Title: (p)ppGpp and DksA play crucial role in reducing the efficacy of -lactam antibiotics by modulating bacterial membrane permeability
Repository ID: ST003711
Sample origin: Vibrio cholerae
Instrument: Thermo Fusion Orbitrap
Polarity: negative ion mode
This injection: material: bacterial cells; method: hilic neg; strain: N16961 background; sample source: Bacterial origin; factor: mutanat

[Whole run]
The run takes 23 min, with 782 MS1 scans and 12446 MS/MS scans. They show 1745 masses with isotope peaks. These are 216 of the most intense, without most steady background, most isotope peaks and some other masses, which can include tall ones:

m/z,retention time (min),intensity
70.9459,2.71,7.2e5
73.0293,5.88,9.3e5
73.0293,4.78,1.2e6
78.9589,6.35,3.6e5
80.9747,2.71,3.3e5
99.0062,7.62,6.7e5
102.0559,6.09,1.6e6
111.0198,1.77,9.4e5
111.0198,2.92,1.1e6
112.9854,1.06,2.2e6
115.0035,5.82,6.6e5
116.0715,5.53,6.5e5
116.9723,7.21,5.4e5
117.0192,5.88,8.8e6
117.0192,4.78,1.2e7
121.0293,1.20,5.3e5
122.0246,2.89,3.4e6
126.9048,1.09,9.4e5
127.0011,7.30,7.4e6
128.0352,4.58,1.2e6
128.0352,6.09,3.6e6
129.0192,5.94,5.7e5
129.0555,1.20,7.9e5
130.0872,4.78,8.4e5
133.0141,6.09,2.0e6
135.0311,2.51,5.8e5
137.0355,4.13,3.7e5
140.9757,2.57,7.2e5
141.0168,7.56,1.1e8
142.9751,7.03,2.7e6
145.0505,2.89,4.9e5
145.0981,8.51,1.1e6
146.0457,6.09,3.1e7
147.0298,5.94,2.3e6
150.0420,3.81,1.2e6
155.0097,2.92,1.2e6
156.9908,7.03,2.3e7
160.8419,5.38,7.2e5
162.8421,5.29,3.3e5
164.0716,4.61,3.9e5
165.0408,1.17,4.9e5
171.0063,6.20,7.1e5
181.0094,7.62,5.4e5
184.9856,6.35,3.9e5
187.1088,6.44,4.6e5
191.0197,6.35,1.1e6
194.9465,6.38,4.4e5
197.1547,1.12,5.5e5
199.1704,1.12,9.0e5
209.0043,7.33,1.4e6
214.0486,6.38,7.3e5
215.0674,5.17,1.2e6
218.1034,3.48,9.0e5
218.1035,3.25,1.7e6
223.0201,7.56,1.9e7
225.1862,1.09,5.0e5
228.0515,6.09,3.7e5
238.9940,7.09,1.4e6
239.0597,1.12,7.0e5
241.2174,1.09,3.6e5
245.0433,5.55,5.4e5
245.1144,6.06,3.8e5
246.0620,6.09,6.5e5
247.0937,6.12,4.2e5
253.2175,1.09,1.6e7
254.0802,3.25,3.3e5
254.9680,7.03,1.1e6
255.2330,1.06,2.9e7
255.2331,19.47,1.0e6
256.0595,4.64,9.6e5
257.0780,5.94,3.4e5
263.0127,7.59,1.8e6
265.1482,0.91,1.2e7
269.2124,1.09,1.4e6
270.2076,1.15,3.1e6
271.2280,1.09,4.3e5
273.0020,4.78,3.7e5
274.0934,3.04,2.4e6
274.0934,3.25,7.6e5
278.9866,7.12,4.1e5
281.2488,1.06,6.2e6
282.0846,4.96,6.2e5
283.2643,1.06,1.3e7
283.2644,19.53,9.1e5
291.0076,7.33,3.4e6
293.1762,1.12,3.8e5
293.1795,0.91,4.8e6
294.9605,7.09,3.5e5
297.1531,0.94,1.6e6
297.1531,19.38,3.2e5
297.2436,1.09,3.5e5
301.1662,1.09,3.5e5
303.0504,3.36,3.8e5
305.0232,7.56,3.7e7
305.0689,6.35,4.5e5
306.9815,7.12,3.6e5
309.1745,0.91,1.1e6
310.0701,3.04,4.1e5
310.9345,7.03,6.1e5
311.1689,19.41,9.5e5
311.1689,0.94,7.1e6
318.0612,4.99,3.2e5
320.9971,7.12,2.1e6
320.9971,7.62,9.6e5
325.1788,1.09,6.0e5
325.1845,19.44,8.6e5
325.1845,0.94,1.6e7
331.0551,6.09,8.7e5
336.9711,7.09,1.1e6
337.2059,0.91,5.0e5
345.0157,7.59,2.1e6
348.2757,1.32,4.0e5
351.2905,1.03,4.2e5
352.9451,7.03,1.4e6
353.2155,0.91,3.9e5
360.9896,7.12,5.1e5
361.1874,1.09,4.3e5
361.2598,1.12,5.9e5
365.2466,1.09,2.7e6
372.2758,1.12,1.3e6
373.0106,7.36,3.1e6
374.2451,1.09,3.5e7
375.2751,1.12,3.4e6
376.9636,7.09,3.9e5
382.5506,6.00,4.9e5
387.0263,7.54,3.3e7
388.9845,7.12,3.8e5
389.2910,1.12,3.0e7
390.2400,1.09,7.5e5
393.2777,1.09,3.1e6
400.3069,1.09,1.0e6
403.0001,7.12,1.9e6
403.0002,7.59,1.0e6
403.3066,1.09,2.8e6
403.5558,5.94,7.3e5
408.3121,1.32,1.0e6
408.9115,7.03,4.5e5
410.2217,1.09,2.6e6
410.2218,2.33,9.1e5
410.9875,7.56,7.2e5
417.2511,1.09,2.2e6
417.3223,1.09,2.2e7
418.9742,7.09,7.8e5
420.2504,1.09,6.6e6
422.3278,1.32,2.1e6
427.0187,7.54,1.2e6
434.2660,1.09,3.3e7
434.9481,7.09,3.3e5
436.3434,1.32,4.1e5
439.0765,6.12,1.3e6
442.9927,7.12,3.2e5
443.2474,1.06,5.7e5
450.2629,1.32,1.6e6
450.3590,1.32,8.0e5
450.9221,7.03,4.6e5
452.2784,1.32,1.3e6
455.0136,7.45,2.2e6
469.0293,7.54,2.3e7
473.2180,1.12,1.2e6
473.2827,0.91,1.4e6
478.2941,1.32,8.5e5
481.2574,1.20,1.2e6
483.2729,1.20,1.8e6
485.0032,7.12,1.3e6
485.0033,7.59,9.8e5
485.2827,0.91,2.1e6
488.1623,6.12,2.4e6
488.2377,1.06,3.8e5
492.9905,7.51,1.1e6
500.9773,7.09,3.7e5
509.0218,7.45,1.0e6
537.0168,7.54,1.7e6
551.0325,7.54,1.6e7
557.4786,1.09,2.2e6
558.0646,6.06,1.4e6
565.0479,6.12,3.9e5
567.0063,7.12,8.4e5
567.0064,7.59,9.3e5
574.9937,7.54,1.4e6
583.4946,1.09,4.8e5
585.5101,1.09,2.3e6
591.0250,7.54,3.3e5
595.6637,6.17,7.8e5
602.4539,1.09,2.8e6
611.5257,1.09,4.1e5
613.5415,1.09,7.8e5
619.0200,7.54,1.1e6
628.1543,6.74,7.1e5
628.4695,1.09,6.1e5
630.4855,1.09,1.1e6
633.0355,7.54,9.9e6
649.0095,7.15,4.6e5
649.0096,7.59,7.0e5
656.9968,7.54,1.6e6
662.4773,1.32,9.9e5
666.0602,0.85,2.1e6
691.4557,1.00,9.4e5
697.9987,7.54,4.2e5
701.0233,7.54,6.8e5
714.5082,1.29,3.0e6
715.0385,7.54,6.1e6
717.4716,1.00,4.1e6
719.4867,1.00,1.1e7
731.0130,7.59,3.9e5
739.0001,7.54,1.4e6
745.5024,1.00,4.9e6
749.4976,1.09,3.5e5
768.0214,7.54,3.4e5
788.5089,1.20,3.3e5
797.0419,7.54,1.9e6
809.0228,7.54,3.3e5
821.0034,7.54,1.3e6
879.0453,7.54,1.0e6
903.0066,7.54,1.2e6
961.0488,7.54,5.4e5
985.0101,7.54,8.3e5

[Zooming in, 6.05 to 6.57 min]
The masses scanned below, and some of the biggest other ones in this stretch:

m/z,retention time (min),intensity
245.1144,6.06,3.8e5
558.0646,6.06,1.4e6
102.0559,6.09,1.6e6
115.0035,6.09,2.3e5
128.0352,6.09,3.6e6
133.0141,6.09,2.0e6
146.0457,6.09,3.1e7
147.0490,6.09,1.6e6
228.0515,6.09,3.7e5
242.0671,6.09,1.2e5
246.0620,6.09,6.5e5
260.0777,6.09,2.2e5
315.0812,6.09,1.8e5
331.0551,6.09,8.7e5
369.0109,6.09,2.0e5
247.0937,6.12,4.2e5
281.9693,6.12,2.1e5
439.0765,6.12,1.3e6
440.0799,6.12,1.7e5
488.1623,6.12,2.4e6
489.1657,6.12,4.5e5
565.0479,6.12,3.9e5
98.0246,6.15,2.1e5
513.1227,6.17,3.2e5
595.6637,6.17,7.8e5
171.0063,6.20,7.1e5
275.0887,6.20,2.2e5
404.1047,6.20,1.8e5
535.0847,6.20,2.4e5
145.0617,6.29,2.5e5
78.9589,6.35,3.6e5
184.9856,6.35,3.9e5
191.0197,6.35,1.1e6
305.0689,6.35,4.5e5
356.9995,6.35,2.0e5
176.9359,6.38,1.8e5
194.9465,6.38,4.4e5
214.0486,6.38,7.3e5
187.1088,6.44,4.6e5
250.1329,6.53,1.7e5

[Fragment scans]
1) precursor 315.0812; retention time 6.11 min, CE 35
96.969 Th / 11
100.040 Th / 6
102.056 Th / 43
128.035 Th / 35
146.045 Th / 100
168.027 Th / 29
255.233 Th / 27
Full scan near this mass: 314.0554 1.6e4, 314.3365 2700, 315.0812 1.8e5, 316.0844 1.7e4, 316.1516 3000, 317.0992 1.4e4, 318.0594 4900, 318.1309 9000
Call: Ion formula C10H16N2NaO8-; adduct and structure open. (p = 0.98). Class: Carboxylic acids and derivatives. This ion alone may not settle the call.
Assigned peaks: 168.027 C5H7NNaO4- | 146.045 C5H8NO4- | 128.035 C5H6NO3- | 102.056 C4H8NO2- | 100.040 C4H6NO2-

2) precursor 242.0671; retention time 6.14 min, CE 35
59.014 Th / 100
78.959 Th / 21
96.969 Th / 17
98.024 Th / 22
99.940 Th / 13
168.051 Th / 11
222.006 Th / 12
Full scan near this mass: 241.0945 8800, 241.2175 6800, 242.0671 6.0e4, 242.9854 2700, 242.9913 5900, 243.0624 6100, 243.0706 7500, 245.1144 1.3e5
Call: Ion formula probably C10H12NO6-. (p = 0.69).
Assigned peaks: 98.024 C4H4NO2- | 59.014 C2H3O2-

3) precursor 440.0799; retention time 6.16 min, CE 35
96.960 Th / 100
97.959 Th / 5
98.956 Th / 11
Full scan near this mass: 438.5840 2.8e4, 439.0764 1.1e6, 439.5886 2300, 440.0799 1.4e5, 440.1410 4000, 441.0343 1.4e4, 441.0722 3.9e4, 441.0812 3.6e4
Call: Reads as inorganic or metal-containing ion. (p = 0.65)

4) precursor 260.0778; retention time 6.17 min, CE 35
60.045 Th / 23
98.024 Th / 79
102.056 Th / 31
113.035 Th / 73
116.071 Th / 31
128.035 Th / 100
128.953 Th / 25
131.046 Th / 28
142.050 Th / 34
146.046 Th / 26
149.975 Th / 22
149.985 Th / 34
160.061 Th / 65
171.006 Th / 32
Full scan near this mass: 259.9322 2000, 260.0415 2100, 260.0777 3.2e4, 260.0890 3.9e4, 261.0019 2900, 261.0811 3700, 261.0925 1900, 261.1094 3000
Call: Ion formula probably C10H14NO7-. (p = 0.73) The spectrum may be mixed.
Possible structures for C10H15NO7 [M-H]- (probability): 2-[(4-methoxy-4-oxobutanoyl)amino]pentanedioic acid, COC(=O)CCC(=O)NC(CCC(=O)O)C(=O)O 0.12 | 2-(3-carboxypropanoylamino)hexanedioic acid, O=C(O)CCCC(NC(=O)CCC(=O)O)C(=O)O 0.08 | CC(CC(=O)O)C(=O)NC(CCC(=O)O)C(=O)O 0.06 | 2-(4-carboxybutanoylamino)pentanedioic acid, O=C(O)CCCC(=O)NC(CCC(=O)O)C(=O)O (in silico) 0.04 | not listed 0.70
Assigned peaks: 160.061 C6H10NO4- | 146.046 C5H8NO4- | 142.050 C6H8NO3- | 128.035 C5H6NO3- | 116.071 C5H10NO2- | 102.056 C4H8NO2- | 98.024 C4H4NO2- | 60.045 C2H6NO-

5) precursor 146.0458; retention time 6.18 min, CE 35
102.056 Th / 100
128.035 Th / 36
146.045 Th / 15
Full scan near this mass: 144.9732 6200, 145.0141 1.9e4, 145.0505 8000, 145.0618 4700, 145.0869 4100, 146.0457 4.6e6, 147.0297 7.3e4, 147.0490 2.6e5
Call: Ion formula C5H8NO4-; adduct and structure open. (p = 1.00). Class: Carboxylic acids and derivatives.
Assigned peaks: 146.045 precursor | 128.035 C5H6NO3- | 102.056 C4H8NO2-

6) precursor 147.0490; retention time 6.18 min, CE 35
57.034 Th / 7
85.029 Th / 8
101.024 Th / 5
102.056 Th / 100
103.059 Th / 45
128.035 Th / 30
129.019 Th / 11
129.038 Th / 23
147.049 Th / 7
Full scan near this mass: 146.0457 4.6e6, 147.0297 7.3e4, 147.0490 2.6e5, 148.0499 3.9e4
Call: C5H8NO4-; most likely C5H9NO4 as [M-H]-. No structure assigned. What was isolated is the M+1 isotope of that ion. (p = 0.90)

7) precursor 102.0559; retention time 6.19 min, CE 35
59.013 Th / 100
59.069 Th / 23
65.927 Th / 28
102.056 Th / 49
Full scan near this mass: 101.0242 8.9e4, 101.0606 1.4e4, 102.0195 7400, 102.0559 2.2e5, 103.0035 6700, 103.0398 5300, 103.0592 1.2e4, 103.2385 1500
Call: Comes out with scan 5, whose fragments include this mass, so it may be a piece formed before the scan. Going by this scan only: C4H8NO2-; most likely C4H9NO2 as [M-H]-. No structure assigned. This scan alone may not settle the call. (p = 0.77).
Assigned peaks: 102.056 precursor | 59.013 C2H3O2-

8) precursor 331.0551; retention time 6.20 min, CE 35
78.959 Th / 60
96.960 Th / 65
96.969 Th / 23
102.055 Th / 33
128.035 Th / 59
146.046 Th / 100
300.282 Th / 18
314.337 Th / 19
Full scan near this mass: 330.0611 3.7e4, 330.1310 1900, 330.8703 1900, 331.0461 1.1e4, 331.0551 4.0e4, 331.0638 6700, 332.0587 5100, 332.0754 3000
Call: Ion formula probably C8H16N2O10P-. This ion alone may not settle the call. (p = 0.83).
Assigned peaks: 146.046 C5H8NO4- | 128.035 C5H6NO3- | 102.055 C4H8NO2- | 96.969 H2O4P- | 78.959 O3P-

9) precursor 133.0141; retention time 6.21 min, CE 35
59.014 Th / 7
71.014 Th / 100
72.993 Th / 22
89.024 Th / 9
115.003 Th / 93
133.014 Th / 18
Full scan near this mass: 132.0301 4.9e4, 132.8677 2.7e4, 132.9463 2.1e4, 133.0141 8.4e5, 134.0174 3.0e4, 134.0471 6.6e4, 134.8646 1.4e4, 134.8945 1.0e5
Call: Ion formula C4H5O5-; adduct and structure open. (p = 1.00). Class: Hydroxy acids and derivatives.
Assigned peaks: 133.014 precursor | 115.003 C4H3O4- | 89.024 C3H5O3- | 72.993 C2HO3- | 71.014 C3H3O2- | 59.014 C2H3O2-

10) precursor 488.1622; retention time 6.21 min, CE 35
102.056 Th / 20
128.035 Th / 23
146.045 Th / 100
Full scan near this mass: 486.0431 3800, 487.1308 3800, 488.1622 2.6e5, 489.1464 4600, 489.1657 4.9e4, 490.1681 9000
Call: No formula scored well. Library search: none.

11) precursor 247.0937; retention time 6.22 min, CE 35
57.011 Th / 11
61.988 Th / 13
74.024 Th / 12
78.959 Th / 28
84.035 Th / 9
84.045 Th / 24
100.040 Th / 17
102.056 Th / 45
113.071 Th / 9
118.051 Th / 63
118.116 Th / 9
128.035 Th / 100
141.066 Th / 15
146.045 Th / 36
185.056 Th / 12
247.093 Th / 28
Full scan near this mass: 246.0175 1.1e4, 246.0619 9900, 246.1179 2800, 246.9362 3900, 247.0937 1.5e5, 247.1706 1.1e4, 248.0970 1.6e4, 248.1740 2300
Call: Ion formula C9H15N2O6-; adduct and structure open. (p = 1.00). Class: Carboxylic acids and derivatives.
Assigned peaks: 247.093 precursor | 185.056 C7H9N2O4- | 146.045 C5H8NO4- | 141.066 C6H9N2O2- | 128.035 C5H6NO3- | 118.051 C4H8NO3- | 113.071 C5H9N2O- | 102.056 C4H8NO2- | 100.040 C4H6NO2- | 84.045 C4H6NO- | 74.024 C2H4NO2-

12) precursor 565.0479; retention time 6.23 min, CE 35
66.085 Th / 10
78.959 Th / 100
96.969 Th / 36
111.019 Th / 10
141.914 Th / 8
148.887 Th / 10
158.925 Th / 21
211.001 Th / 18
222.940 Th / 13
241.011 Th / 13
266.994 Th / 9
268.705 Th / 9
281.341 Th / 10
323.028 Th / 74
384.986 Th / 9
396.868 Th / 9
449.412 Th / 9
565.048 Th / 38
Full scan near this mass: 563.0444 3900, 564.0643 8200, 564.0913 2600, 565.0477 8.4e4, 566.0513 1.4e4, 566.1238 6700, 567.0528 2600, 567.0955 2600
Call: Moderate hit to Uridine diphosphate glucose, c1(O)ccn(C2OC(COP(=O)(O)OP(=O)(O)OC3OC(CO)C(O)C(O)C3O)C(O)C2O)c(=O)n1; C15H24N2O17P2 as [M-H]-. The formula is firmer than the structure. Belongs to Nucleosides, nucleotides, and analogues / Pyrimidine nucleotides.
Assigned peaks: 565.048 precursor | 384.986 C14H11O9P2- | 323.028 C9H12N2O9P- | 241.011 C6H10O8P- | 211.001 C5H8O7P- | 111.019 C4H3N2O2- | 96.969 H2O4P- | 78.959 O3P-

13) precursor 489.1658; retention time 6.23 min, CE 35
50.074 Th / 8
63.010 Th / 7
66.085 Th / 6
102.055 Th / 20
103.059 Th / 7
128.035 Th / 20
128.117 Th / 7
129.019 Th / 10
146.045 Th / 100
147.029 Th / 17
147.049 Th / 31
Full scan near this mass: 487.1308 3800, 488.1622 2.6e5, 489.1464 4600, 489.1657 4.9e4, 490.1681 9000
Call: No formula scored well. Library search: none.

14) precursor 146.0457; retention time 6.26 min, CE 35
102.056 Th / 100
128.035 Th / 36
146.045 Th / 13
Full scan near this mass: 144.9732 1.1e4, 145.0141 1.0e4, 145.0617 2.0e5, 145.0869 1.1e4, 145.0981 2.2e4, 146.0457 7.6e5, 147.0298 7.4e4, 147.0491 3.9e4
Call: Ion formula C5H8NO4-; adduct and structure open. (p = 1.00). Class: Carboxylic acids and derivatives.
Assigned peaks: 146.045 precursor | 128.035 C5H6NO3- | 102.056 C4H8NO2-

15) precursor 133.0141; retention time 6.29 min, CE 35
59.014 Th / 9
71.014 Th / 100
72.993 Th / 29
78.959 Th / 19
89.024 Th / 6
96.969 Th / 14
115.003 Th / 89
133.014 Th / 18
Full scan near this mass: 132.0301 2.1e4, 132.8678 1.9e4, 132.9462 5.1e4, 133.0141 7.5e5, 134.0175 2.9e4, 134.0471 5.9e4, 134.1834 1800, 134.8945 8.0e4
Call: Ion formula C4H5O5-; adduct and structure open. (p = 1.00).
Assigned peaks: 133.014 precursor | 115.003 C4H3O4- | 89.024 C3H5O3- | 72.993 C2HO3- | 71.014 C3H3O2- | 59.014 C2H3O2-

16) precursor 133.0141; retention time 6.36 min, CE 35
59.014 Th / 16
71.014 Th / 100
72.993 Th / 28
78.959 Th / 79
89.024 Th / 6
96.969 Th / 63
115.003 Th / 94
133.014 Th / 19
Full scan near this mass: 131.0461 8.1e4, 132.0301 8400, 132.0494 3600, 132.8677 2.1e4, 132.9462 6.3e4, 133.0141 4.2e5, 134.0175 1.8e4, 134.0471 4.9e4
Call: Ion formula C4H5O5-; adduct and structure open. (p = 1.00).
Assigned peaks: 133.014 precursor | 115.003 C4H3O4- | 89.024 C3H5O3- | 72.993 C2HO3- | 71.014 C3H3O2- | 59.014 C2H3O2-

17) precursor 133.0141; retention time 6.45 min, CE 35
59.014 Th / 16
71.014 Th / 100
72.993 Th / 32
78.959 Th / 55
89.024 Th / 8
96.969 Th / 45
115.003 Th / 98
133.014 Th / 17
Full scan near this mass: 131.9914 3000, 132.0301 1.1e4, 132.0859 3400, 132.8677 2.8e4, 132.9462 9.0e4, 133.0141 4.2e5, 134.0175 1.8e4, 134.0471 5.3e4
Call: Ion formula C4H5O5-; adduct and structure open. (p = 1.00).
Assigned peaks: 133.014 precursor | 115.003 C4H3O4- | 89.024 C3H5O3- | 72.993 C2HO3- | 71.014 C3H3O2- | 59.014 C2H3O2-

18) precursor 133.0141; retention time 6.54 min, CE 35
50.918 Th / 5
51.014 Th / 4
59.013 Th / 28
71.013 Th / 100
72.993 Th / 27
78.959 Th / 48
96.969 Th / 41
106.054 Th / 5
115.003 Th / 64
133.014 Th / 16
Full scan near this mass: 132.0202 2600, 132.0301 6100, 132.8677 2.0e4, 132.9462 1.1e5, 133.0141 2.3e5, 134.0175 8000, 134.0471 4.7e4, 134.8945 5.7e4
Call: Ion formula C4H5O5-; adduct and structure open. (p = 1.00).
Assigned peaks: 133.014 precursor | 115.003 C4H3O4- | 72.993 C2HO3- | 71.013 C3H3O2- | 59.013 C2H3O2-

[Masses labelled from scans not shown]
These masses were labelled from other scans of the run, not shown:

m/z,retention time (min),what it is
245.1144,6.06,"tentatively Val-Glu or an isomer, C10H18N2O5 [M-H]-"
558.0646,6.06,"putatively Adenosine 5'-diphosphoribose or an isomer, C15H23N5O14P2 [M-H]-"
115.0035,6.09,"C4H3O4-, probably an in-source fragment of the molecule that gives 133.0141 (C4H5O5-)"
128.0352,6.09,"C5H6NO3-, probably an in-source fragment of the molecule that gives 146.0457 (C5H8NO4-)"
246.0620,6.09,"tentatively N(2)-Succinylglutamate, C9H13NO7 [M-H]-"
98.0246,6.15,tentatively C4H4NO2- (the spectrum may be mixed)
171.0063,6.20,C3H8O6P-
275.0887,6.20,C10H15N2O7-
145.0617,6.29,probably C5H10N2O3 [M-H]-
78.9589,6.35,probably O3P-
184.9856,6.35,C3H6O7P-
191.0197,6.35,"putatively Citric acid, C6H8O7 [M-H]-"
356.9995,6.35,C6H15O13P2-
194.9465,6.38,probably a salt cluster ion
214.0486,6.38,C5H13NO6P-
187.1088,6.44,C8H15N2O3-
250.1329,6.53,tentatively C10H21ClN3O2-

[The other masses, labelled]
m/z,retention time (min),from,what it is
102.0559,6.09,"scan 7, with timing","C4H8NO2-, probably an in-source fragment of the molecule that gives 146.0457 (C5H8NO4-)"
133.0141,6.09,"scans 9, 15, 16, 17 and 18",C4H5O5-
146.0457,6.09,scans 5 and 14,C5H8NO4-
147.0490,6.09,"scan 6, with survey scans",probably an isotope peak of 146.0457
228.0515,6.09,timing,probably [M-H-H2O]- of the molecule that gives 246.0620 (tentatively N(2)-Succinylglutamate)
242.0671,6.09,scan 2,tentatively C10H12NO6-
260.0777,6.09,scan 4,tentatively C10H14NO7- (the spectrum may be mixed)
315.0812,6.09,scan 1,probably C10H16N2NaO8-
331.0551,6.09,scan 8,tentatively C8H16N2O10P-
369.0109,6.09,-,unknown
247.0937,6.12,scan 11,C9H15N2O6-
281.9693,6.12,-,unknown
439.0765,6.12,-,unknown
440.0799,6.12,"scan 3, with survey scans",probably an isotope peak of 439.0765
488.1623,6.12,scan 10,unknown
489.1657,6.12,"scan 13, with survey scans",probably an isotope peak of 488.1623
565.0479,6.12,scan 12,"tentatively Uridine diphosphate glucose or an isomer, C15H24N2O17P2 [M-H]-"
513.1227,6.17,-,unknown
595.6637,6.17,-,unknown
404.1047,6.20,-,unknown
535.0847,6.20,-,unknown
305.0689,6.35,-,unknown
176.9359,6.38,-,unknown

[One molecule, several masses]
- At 6.09 min, 2 masses probably come from one molecule, tentatively N(2)-Succinylglutamate (C9H13NO7): 246.0620 [M-H]- and 228.0515 [M-H-H2O]-.